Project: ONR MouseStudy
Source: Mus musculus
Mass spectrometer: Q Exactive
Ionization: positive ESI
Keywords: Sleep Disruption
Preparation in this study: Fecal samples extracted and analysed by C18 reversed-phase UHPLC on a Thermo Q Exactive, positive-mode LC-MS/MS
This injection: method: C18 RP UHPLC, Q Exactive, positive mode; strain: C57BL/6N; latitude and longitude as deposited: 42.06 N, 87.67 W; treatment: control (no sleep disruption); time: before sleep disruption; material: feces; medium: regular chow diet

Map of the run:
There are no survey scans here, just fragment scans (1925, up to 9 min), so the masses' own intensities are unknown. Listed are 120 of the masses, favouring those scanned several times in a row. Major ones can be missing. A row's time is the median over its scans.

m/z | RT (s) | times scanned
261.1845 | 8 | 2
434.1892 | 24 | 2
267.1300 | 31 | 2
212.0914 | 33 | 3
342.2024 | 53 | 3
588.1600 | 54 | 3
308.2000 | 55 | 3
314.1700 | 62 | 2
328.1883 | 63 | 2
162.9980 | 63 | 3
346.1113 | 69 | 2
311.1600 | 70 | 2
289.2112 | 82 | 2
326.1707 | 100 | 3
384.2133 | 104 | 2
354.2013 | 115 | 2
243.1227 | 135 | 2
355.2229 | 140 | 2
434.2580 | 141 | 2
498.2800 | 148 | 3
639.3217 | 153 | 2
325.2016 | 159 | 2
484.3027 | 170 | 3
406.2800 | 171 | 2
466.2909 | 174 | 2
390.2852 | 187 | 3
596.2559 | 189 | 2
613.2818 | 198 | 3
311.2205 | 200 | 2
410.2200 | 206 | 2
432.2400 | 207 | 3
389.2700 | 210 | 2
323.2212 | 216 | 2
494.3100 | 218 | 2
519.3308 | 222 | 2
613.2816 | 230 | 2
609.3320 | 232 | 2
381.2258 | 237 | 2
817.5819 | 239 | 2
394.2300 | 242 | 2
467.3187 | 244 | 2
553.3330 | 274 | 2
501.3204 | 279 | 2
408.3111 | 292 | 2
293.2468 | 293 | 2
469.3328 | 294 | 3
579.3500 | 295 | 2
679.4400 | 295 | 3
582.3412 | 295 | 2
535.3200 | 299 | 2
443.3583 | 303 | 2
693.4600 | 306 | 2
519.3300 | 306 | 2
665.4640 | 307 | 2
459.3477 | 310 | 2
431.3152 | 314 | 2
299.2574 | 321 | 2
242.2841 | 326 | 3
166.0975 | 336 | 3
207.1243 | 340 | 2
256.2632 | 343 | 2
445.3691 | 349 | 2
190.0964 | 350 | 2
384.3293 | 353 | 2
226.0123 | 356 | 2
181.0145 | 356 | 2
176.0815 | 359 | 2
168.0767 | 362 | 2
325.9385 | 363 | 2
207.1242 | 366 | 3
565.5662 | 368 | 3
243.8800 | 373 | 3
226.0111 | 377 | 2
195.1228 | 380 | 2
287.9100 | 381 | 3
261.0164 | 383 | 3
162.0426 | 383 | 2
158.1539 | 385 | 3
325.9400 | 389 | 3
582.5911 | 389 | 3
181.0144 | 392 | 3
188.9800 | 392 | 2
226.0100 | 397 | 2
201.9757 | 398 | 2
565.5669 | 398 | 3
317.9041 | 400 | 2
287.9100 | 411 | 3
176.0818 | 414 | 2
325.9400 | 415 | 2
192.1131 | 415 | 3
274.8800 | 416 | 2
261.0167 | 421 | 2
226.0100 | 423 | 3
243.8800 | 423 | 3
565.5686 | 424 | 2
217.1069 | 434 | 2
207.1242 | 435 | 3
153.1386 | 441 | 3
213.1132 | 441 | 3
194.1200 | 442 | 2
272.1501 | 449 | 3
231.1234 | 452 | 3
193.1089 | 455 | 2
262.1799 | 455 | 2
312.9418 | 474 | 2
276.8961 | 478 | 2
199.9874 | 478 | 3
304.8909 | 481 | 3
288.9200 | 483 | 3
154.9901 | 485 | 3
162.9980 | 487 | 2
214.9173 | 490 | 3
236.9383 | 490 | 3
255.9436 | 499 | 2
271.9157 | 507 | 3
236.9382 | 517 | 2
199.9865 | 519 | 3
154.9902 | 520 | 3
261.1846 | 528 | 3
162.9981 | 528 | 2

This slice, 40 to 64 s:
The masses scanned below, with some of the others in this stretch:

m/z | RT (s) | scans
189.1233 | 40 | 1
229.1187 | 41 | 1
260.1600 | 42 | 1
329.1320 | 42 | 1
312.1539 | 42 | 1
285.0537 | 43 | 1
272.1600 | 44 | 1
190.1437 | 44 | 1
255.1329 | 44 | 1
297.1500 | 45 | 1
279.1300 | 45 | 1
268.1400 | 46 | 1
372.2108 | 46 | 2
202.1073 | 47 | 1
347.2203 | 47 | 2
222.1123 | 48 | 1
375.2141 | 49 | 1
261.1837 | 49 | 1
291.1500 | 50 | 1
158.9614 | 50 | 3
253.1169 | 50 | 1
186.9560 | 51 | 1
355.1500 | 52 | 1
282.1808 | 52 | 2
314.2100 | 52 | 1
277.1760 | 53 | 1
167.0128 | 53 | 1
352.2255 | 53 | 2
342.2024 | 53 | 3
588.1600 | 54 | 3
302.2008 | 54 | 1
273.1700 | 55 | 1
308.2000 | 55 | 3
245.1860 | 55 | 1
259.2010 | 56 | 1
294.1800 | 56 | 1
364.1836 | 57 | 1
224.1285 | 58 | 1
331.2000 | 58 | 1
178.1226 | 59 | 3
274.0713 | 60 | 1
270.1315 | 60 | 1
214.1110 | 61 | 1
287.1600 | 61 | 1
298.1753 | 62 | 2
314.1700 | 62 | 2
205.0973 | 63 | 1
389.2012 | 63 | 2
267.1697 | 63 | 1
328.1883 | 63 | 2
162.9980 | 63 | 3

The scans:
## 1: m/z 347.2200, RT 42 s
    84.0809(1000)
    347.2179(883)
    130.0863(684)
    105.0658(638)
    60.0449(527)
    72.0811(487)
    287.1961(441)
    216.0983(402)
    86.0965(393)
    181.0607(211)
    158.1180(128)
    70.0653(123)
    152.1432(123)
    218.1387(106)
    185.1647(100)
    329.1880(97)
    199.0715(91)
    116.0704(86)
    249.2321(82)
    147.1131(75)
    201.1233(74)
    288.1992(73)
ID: Best ion formula, uncertain: C16H31N2O6+. This scan alone may not settle the call.
Fragment ions: m/z 347.2179 C16H31N2O6+ precursor; m/z 287.1961 C14H27N2O4+ loss of C2H4O2; m/z 218.1387 C10H20NO4+ loss of C6H11NO2; m/z 201.1233 C9H17N2O3+ loss of C7H14O3; m/z 185.1647 C10H21N2O+ loss of C6H10O5; m/z 181.0607 C8H9N2O3+; m/z 158.1180 C8H16NO2+ loss of C8H15NO4; m/z 152.1432 C10H18N+ loss of C6H13NO6; m/z 147.1131 C6H15N2O2+; m/z 130.0863 C6H12NO2+; m/z 116.0704 C5H10NO2+; m/z 105.0658 C3H9N2O2+; m/z 86.0965 C5H12N+; m/z 84.0809 C5H10N+; m/z 72.0811 C4H10N+; m/z 70.0653 C4H8N+; m/z 60.0449 C2H6NO+

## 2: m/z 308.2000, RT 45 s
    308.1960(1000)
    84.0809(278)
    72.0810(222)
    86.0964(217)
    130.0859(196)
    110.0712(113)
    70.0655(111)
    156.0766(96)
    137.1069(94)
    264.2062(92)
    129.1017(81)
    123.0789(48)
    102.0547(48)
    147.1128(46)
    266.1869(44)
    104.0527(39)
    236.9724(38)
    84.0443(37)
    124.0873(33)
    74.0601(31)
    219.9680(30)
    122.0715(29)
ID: C16H26N3O3+; most likely C16H25N3O3 as [M+H]+. No structure assigned.
Fragment ions: m/z 308.1960 C16H26N3O3+ precursor; m/z 266.1869 C14H24N3O2+ loss of C2H2O; m/z 264.2062 C15H26N3O+ loss of CO2; m/z 156.0766 C6H10N3O2+ loss of C10H16O; m/z 147.1128 C6H15N2O2+ loss of C10H11NO; m/z 137.1069 C8H13N2+ loss of C8H13NO3; m/z 130.0859 C6H12NO2+ loss of C10H14N2O; m/z 129.1017 C6H13N2O+ loss of C10H13NO2; m/z 124.0873 C6H10N3+ loss of C10H16O3; m/z 123.0789 C6H9N3+•; m/z 122.0715 C6H8N3+ loss of C10H18O3; m/z 110.0712 C5H8N3+ loss of C11H18O3; m/z 102.0547 C4H8NO2+; m/z 86.0964 C5H12N+; m/z 84.0809 C5H10N+; m/z 84.0443 C4H6NO+; m/z 74.0601 C3H8NO+; m/z 72.0810 C4H10N+; m/z 70.0655 C4H8N+

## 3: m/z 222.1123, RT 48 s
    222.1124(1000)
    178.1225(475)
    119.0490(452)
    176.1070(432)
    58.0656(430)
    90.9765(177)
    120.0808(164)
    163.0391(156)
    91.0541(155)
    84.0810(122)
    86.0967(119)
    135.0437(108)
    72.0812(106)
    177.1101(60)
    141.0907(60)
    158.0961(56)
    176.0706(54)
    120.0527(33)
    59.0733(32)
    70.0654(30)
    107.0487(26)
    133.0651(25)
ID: C12H16NO3+; most likely C12H15NO3 as [M+H]+. No structure assigned.
Fragment ions: m/z 222.1124 C12H16NO3+ precursor; m/z 178.1225 C11H16NO+ loss of CO2; m/z 176.1070 C11H14NO+ loss of CH2O2; m/z 176.0706 C10H10NO2+ loss of C2H6O; m/z 163.0391 C9H7O3+ loss of C3H9N; m/z 158.0961 C11H12N+ loss of CH2O2 + H2O; m/z 141.0907 C8H13O2+ loss of C4H3NO; m/z 135.0437 C8H7O2+ loss of C4H9NO; m/z 133.0651 C9H9O+ loss of C3H7NO2; m/z 120.0808 C8H10N+ loss of C4H6O3; m/z 119.0490 C8H7O+ loss of C4H9NO2; m/z 107.0487 C7H7O+ loss of C5H9NO2; m/z 91.0541 C7H7+ loss of C5H9NO3; m/z 86.0967 C5H12N+ loss of C7H4O3; m/z 84.0810 C5H10N+ loss of C7H6O3; m/z 72.0812 C4H10N+ loss of C8H6O3; m/z 70.0654 C4H8N+ loss of C8H8O3; m/z 58.0656 C3H8N+ loss of C9H8O3

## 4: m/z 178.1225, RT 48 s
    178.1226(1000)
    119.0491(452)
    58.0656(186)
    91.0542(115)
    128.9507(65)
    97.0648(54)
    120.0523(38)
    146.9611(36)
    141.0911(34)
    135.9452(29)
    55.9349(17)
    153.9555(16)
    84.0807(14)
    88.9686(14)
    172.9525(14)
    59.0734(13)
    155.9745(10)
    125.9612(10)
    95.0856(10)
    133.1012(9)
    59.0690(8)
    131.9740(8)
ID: Tentatively trimethyl(phenacyl)azanium, C[N+](C)(C)CC(=O)c1ccccc1 or a related isomer (C11H16NO, [M]+).
Ranked candidates for C11H16NO [M]+: trimethyl(phenacyl)azanium, C[N+](C)(C)CC(=O)c1ccccc1, p=0.22; not listed, p=0.78
Fragment ions: m/z 178.1226 C11H16NO+ precursor; m/z 119.0491 C8H7O+ loss of C3H9N; m/z 97.0648 C6H9O+ loss of C5H7N; m/z 91.0542 C7H7+ loss of C4H9NO; m/z 58.0656 C3H8N+ loss of C8H8O

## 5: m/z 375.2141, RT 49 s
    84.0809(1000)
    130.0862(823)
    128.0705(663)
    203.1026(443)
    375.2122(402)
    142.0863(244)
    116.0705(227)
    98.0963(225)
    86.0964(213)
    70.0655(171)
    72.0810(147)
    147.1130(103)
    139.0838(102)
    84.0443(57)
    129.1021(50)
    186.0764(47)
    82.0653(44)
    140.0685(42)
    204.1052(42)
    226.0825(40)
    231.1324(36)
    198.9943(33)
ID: Fragments with one fitting formula: 116.0705 C5H10NO2+, 98.0963 C6H12N+, 86.0964 C5H12N+, 84.0809 C5H10N+, 84.0443 C4H6NO+, 72.0810 C4H10N+, 70.0655 C4H8N+. Ranked ion formulas (unconfirmed): C17H31N2O7+ 0.08. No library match.

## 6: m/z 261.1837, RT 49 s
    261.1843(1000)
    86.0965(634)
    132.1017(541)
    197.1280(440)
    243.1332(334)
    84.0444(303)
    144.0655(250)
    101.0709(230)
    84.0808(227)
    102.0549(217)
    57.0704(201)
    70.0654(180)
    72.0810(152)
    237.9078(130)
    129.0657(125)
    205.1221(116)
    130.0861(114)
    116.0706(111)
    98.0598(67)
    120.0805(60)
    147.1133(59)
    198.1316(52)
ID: Mass differences fit C4H8 to 205.1221. Fragments with one fitting formula: 86.0965 C5H12N+, 84.0808 C5H10N+, 72.0810 C4H10N+, 70.0654 C4H8N+, 57.0704 C4H9+. No formula scored well. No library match.

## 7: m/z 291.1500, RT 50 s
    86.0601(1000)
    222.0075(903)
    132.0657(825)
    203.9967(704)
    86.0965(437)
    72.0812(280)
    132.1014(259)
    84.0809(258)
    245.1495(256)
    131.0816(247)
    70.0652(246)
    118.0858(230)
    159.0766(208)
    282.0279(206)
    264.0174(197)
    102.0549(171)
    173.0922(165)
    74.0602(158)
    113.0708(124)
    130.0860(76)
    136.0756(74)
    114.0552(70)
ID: Fragments with one fitting formula: 132.0657 C5H10NO3+, 118.0858 C5H12NO2+, 114.0552 C5H8NO2+, 113.0708 C5H9N2O+, 102.0549 C4H8NO2+, 86.0965 C5H12N+, 86.0601 C4H8NO+, 84.0809 C5H10N+, 74.0602 C3H8NO+, 72.0812 C4H10N+, 70.0652 C4H8N+. No formula scored well. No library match.

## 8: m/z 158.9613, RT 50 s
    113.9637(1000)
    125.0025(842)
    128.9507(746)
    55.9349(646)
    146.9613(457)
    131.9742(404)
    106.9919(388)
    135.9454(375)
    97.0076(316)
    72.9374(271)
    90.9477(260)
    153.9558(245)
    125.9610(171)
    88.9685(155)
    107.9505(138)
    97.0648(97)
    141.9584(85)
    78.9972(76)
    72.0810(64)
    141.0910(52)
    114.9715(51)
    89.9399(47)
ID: Likely salt cluster ion.

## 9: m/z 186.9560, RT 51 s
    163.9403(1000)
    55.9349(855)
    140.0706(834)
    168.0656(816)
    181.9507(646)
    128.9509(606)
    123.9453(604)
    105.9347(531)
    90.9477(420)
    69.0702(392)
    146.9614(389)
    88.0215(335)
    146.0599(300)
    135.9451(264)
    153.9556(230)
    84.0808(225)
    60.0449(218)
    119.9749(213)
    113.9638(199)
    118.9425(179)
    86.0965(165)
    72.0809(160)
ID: Likely inorganic or metal-containing ion.

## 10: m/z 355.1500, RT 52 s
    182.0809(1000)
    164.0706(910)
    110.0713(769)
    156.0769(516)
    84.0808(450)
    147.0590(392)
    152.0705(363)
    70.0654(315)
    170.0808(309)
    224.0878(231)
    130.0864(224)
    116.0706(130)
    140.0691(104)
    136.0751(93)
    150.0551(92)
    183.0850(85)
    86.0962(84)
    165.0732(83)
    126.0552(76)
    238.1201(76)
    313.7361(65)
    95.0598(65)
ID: C16H23N2O7+; most likely C16H22N2O7 as [M+H]+. No structure assigned. This scan alone may not settle the call.
Fragment ions: m/z 182.0809 C9H12NO3+ loss of C7H11NO4; m/z 170.0808 C8H12NO3+ loss of C8H11NO4; m/z 164.0706 C9H10NO2+ loss of C7H13NO5; m/z 152.0705 C8H10NO2+; m/z 150.0551 C8H8NO2+; m/z 136.0751 C8H10NO+; m/z 130.0864 C6H12NO2+; m/z 126.0552 C6H8NO2+; m/z 116.0706 C5H10NO2+; m/z 95.0598 C5H7N2+; m/z 86.0962 C5H12N+; m/z 84.0808 C5H10N+; m/z 70.0654 C4H8N+

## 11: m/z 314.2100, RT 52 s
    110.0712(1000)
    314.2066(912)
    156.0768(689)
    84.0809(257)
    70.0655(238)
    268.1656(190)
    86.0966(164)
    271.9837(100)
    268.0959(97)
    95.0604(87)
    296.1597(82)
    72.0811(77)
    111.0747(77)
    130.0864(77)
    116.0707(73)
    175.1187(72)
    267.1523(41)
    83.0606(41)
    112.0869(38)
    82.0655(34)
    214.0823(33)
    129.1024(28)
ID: Best ion formula, uncertain: C15H28N3O4+. This scan alone may not settle the call.
Fragment ions: m/z 314.2066 C15H28N3O4+ precursor; m/z 268.1656 C13H22N3O3+ loss of C2H6O; m/z 156.0768 C6H10N3O2+ loss of C9H18O2; m/z 130.0864 C6H12NO2+ loss of C9H16N2O2; m/z 116.0707 C5H10NO2+ loss of C10H18N2O2; m/z 110.0712 C5H8N3+; m/z 95.0604 C5H7N2+; m/z 86.0966 C5H12N+; m/z 84.0809 C5H10N+; m/z 83.0606 C4H7N2+; m/z 72.0811 C4H10N+; m/z 70.0655 C4H8N+

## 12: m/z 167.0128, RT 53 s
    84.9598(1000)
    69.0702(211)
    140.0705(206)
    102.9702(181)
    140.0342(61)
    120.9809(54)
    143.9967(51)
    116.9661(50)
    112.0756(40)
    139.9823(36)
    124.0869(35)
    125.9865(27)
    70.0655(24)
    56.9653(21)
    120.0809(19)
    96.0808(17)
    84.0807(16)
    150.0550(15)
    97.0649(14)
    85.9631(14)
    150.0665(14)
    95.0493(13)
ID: Reads as calcium adduct ion (CaC5H7N2O2+).

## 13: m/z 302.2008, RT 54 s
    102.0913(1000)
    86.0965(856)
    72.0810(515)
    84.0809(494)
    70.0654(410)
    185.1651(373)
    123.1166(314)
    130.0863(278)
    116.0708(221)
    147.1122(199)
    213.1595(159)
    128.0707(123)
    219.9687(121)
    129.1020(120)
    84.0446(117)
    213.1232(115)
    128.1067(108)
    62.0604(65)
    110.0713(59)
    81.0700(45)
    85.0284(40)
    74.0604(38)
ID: Fragments with one fitting formula: 123.1166 C9H15+, 86.0965 C5H12N+, 84.0809 C5H10N+, 84.0446 C4H6NO+, 72.0810 C4H10N+, 70.0654 C4H8N+, 62.0604 C2H8NO+. No formula scored well. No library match.

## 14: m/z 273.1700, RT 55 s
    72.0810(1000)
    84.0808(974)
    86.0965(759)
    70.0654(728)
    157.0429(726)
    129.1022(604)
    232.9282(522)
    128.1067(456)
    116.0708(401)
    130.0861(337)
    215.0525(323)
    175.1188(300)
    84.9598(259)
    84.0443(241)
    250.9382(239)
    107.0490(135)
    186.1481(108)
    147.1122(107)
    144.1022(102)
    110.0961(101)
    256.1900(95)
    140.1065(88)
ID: Fragments with one fitting formula: 110.0961 C7H12N+, 86.0965 C5H12N+, 84.0808 C5H10N+, 84.0443 C4H6NO+, 72.0810 C4H10N+, 70.0654 C4H8N+. No formula scored well. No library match.

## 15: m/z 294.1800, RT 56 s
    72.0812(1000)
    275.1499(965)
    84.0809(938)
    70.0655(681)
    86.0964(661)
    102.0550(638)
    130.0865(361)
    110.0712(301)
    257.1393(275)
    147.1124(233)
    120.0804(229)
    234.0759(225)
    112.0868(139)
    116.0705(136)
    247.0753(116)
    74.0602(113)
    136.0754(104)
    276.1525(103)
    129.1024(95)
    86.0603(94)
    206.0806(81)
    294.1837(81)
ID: Fragments with one fitting formula: 147.1124 C6H15N2O2+, 120.0804 C8H10N+, 116.0705 C5H10NO2+, 102.0550 C4H8NO2+, 86.0964 C5H12N+, 86.0603 C4H8NO+, 84.0809 C5H10N+, 74.0602 C3H8NO+, 72.0812 C4H10N+, 70.0655 C4H8N+. No formula scored well. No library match.

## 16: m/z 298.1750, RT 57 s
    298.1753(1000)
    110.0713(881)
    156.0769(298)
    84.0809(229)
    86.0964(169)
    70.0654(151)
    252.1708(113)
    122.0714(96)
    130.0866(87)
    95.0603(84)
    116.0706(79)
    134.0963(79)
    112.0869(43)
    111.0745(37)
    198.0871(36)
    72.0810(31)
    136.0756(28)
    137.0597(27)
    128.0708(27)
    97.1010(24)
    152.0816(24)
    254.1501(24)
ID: Best ion formula, uncertain: C14H24N3O4+. This scan alone may not settle the call.
Fragment ions: m/z 298.1753 C14H24N3O4+ precursor; m/z 252.1708 C13H22N3O2+ loss of CH2O2; m/z 198.0871 C8H12N3O3+ loss of C6H12O; m/z 156.0769 C6H10N3O2+ loss of C8H14O2; m/z 134.0963 C9H12N+ loss of C5H12N2O4; m/z 130.0866 C6H12NO2+ loss of C8H12N2O2; m/z 122.0714 C6H8N3+ loss of C8H16O4; m/z 116.0706 C5H10NO2+ loss of C9H14N2O2; m/z 112.0869 C5H10N3+ loss of C9H14O4; m/z 110.0713 C5H8N3+ loss of C9H16O4; m/z 95.0603 C5H7N2+; m/z 86.0964 C5H12N+; m/z 84.0809 C5H10N+; m/z 70.0654 C4H8N+

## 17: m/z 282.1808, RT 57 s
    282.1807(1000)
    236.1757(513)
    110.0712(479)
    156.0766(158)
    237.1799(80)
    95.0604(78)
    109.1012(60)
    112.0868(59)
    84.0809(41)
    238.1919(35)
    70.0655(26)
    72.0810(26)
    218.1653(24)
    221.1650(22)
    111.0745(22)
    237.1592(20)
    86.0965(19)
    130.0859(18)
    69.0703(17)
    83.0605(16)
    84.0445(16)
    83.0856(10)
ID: [M+H]+ of C14H23N3O3; probably 3-(1H-imidazol-5-yl)-2-(octanoylamino)propanoic acid, CCCCCCCC(=O)NC(Cc1cnc[nH]1)C(=O)O or a near isomer. Class: Carboxylic acids and derivatives.
Ranked candidates for C14H23N3O3 [M+H]+: 3-(1H-imidazol-5-yl)-2-(octanoylamino)propanoic acid, CCCCCCCC(=O)NC(Cc1cnc[nH]1)C(=O)O, p=0.21; not listed, p=0.79
Fragment ions: m/z 282.1807 C14H24N3O3+ precursor; m/z 238.1919 C13H24N3O+ loss of CO2; m/z 236.1757 C13H22N3O+ loss of CH2O2; m/z 221.1650 C13H21N2O+ loss of CH3NO2; m/z 218.1653 C13H20N3+ loss of CH2O2 + H2O; m/z 156.0766 C6H10N3O2+ loss of C8H14O; m/z 112.0868 C5H10N3+ loss of C9H14O3; m/z 110.0712 C5H8N3+ loss of C9H16O3; m/z 109.1012 C8H13+ loss of C6H11N3O3; m/z 95.0604 C5H7N2+ loss of C9H17NO3; m/z 84.0809 C5H10N+ loss of C9H14N2O3; m/z 72.0810 C4H10N+; m/z 70.0655 C4H8N+

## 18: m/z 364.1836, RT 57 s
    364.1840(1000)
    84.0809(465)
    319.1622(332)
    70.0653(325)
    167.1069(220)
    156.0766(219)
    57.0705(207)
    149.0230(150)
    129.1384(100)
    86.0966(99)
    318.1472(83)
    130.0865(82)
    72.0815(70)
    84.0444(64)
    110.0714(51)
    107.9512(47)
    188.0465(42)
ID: Best ion formula, uncertain: C16H27N3NaO5+. This ion alone may not settle the call.
Fragment ions: m/z 364.1840 C16H27N3NaO5+ precursor; m/z 319.1622 C15H24N2NaO4+ loss of CH3NO; m/z 167.1069 C10H15O2+ loss of C6H12N3NaO3; m/z 156.0766 C6H10N3O2+; m/z 149.0230 C8H5O3+; m/z 130.0865 C6H12NO2+; m/z 129.1384 C7H17N2+; m/z 110.0714 C5H8N3+; m/z 86.0966 C5H12N+; m/z 84.0809 C5H10N+; m/z 84.0444 C4H6NO+; m/z 72.0815 C4H10N+; m/z 70.0653 C4H8N+; m/z 57.0705 C4H9+

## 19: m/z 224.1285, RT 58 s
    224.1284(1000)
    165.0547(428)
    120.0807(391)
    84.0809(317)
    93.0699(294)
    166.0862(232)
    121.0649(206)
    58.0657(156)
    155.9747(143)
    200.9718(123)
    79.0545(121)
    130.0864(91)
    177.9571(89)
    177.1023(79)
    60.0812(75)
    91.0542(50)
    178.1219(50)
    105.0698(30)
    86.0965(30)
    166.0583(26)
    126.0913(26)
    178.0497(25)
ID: Best ion formula, uncertain: C12H18NO3+.
Fragment ions: m/z 224.1284 C12H18NO3+ precursor; m/z 178.1219 C11H16NO+ loss of CH2O2; m/z 166.0862 C9H12NO2+ loss of C3H6O; m/z 165.0547 C9H9O3+ loss of C3H9N; m/z 130.0864 C6H12NO2+ loss of C6H6O; m/z 126.0913 C7H12NO+ loss of C5H6O2; m/z 121.0649 C8H9O+ loss of C4H9NO2; m/z 120.0807 C8H10N+ loss of C4H8O3; m/z 105.0698 C8H9+ loss of C4H9NO3; m/z 93.0699 C7H9+ loss of C5H9NO3; m/z 91.0542 C7H7+ loss of C5H11NO3; m/z 86.0965 C5H12N+ loss of C7H6O3; m/z 84.0809 C5H10N+ loss of C7H8O3; m/z 79.0545 C6H7+ loss of C6H11NO3; m/z 60.0812 C3H10N+ loss of C9H8O3; m/z 58.0657 C3H8N+ loss of C9H10O3

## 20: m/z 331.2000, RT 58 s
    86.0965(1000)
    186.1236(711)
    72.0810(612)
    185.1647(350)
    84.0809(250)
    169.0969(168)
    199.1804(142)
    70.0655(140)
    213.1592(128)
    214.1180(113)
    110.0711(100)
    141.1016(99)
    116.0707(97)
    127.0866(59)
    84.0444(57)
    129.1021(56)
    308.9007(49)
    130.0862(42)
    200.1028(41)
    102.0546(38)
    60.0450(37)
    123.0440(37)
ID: Tentatively Asn-Val-Val, CC(C)C(NC(=O)C(NC(=O)C(N)CC(N)=O)C(C)C)C(=O)O or a related isomer (C14H26N4O5, [M+H]+). Class: Polypeptides.
Ranked candidates for C14H26N4O5 [M+H]+: Asn-Val-Val, CC(C)C(NC(=O)C(NC(=O)C(N)CC(N)=O)C(C)C)C(=O)O, p=0.37; not listed, p=0.63
Fragment ions: m/z 214.1180 C9H16N3O3+ loss of C5H11NO2; m/z 213.1592 C11H21N2O2+ loss of C3H6N2O3; m/z 200.1028 C8H14N3O3+ loss of C6H13NO2; m/z 199.1804 C11H23N2O+ loss of C3H4N2O4; m/z 186.1236 C8H16N3O2+ loss of C6H11NO3; m/z 185.1647 C10H21N2O+ loss of C4H6N2O4; m/z 169.0969 C8H13N2O2+ loss of C6H14N2O3; m/z 141.1016 C7H13N2O+ loss of C7H14N2O4; m/z 130.0862 C6H12NO2+; m/z 129.1021 C6H13N2O+; m/z 127.0866 C6H11N2O+; m/z 116.0707 C5H10NO2+; m/z 110.0711 C5H8N3+; m/z 86.0965 C5H12N+; m/z 84.0809 C5H10N+; m/z 84.0444 C4H6NO+; m/z 72.0810 C4H10N+; m/z 70.0655 C4H8N+

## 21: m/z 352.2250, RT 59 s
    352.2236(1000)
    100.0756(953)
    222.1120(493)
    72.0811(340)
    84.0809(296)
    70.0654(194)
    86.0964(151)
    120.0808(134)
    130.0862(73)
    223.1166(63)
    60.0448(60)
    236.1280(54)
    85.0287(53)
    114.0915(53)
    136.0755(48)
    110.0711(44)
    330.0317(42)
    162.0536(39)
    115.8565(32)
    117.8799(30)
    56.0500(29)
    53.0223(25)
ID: Best ion formula, uncertain: C18H30N3O4+. This scan alone may not settle the call.
Ranked candidates for C18H29N3O4 [M+H]+: CC(=O)NCCCNCCCCNC(=O)CCc1ccc(O)c(O)c1 (in silico), p=0.12; not listed, p=0.88
Fragment ions: m/z 352.2236 C18H30N3O4+ precursor; m/z 236.1280 C13H18NO3+ loss of C5H12N2O; m/z 222.1120 C12H16NO3+ loss of C6H14N2O; m/z 136.0755 C8H10NO+; m/z 130.0862 C6H12NO2+; m/z 120.0808 C8H10N+; m/z 114.0915 C6H12NO+; m/z 110.0711 C5H8N3+; m/z 100.0756 C5H10NO+; m/z 86.0964 C5H12N+; m/z 85.0287 C4H5O2+; m/z 84.0809 C5H10N+; m/z 72.0811 C4H10N+; m/z 70.0654 C4H8N+; m/z 60.0448 C2H6NO+

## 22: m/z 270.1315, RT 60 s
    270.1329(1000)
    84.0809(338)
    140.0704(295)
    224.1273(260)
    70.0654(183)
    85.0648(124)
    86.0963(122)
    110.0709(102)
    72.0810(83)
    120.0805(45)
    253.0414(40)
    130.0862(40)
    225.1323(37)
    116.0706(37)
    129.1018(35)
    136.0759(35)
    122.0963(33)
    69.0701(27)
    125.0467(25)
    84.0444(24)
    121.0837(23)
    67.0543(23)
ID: Best ion formula, uncertain: C13H20NO5+.
Fragment ions: m/z 270.1329 C13H20NO5+ precursor; m/z 224.1273 C12H18NO3+ loss of CH2O2; m/z 140.0704 C7H10NO2+ loss of C6H10O3; m/z 136.0759 C8H10NO+ loss of C5H10O4; m/z 130.0862 C6H12NO2+ loss of C7H8O3; m/z 122.0963 C8H12N+ loss of C5H8O5; m/z 120.0805 C8H10N+ loss of C5H10O5; m/z 116.0706 C5H10NO2+ loss of C8H10O3; m/z 86.0963 C5H12N+ loss of C8H8O5; m/z 85.0648 C5H9O+ loss of C8H11NO4; m/z 84.0809 C5H10N+ loss of C8H10O5; m/z 84.0444 C4H6NO+ loss of C9H14O4; m/z 72.0810 C4H10N+ loss of C9H10O5; m/z 70.0654 C4H8N+; m/z 69.0701 C5H9+; m/z 67.0543 C5H7+

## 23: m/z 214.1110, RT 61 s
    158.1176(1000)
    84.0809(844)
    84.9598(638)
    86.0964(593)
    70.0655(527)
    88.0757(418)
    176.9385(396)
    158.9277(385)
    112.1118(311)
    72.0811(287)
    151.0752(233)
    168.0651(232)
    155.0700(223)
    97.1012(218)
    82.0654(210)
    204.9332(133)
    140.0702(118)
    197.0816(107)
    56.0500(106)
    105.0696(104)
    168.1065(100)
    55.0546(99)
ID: Fragments with one fitting formula: 112.1118 C7H14N+, 105.0696 C8H9+, 97.1012 C7H13+, 86.0964 C5H12N+, 84.0809 C5H10N+, 82.0654 C5H8N+, 72.0811 C4H10N+, 70.0655 C4H8N+, 56.0500 C3H6N+, 55.0546 C4H7+. No formula scored well. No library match.

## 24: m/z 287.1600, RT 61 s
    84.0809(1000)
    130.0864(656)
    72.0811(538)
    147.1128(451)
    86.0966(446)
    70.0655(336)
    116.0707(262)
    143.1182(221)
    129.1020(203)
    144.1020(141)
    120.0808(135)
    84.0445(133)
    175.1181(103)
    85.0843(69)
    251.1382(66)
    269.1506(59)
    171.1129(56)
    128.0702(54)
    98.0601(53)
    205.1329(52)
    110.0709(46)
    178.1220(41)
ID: C13H23N2O5+; most likely C13H22N2O5 as [M+H]+. No structure assigned. Class: Carboxylic acids and derivatives.
Fragment ions: m/z 269.1506 C13H21N2O4+ loss of H2O; m/z 251.1382 C13H19N2O3+ loss of 2 H2O; m/z 205.1329 C12H17N2O+; m/z 178.1220 C11H16NO+ loss of C2H7NO4; m/z 171.1129 C8H15N2O2+ loss of C5H8O3; m/z 147.1128 C6H15N2O2+ loss of C7H8O3; m/z 144.1020 C7H14NO2+ loss of C6H9NO3; m/z 143.1182 C7H15N2O+ loss of C6H8O4; m/z 130.0864 C6H12NO2+ loss of C7H11NO3; m/z 129.1020 C6H13N2O+ loss of C7H10O4; m/z 128.0702 C6H10NO2+ loss of C7H13NO3; m/z 120.0808 C8H10N+ loss of C5H13NO5; m/z 116.0707 C5H10NO2+ loss of C8H13NO3; m/z 98.0601 C5H8NO+ loss of C8H15NO4; m/z 86.0966 C5H12N+; m/z 84.0809 C5H10N+; m/z 84.0445 C4H6NO+; m/z 72.0811 C4H10N+; m/z 70.0655 C4H8N+

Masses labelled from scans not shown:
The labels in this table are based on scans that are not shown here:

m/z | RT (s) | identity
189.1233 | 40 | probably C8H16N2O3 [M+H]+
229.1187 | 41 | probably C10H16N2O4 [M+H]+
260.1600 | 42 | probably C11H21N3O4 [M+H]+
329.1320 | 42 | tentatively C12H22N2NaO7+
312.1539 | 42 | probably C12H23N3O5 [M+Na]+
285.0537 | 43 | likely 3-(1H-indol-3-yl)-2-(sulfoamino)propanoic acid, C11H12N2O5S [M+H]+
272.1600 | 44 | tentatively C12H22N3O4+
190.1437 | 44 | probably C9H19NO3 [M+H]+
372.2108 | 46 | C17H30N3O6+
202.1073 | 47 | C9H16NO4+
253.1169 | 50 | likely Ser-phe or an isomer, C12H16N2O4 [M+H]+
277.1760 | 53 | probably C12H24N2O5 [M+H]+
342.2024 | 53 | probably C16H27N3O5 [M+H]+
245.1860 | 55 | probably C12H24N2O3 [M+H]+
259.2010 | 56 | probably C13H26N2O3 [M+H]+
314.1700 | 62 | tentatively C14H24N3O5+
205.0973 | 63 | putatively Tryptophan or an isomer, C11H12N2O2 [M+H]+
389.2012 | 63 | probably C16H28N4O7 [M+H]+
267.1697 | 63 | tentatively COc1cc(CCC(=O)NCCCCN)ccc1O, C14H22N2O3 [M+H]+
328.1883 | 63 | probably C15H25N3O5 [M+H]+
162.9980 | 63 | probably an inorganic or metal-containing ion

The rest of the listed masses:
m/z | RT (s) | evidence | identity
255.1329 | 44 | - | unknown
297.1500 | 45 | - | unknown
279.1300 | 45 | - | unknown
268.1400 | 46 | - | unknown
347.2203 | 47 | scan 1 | tentatively C16H31N2O6+
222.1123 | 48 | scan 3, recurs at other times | probably C12H15NO3 [M+H]+ (perhaps background, or a peak's tail)
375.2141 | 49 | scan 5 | unknown
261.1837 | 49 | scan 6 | unknown
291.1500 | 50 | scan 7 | unknown
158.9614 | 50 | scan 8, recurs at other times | probably a salt cluster ion (perhaps background, or a peak's tail)
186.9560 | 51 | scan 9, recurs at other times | probably an inorganic or metal-containing ion (perhaps background, or a peak's tail)
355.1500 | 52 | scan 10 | probably C16H22N2O7 [M+H]+
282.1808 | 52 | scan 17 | likely 3-(1H-imidazol-5-yl)-2-(octanoylamino)propanoic acid or an isomer, C14H23N3O3 [M+H]+
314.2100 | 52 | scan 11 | tentatively C15H28N3O4+
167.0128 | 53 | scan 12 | probably a calcium adduct ion
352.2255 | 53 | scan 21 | tentatively C18H30N3O4+
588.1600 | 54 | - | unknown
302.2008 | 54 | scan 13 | unknown
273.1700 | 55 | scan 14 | unknown
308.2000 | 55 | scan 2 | probably C16H25N3O3 [M+H]+
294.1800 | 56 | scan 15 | unknown
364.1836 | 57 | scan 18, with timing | probably [M+Na]+ of the molecule that gives 342.2024 (C16H27N3O5)
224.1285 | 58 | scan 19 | tentatively C12H18NO3+
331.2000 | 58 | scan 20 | tentatively Asn-Val-Val or an isomer, C14H26N4O5 [M+H]+
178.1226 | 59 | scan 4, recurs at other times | tentatively trimethyl(phenacyl)azanium or an isomer, C11H16NO [M]+ (perhaps background, or a peak's tail)
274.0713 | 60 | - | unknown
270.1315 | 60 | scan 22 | tentatively C13H20NO5+
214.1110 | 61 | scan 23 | unknown
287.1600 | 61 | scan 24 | probably C13H22N2O5 [M+H]+
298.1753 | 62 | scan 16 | tentatively C14H24N3O4+

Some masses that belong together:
- At 53 s, 2 masses probably come from one molecule, C16H27N3O5: 342.2024 [M+H]+ and 364.1836 [M+Na]+.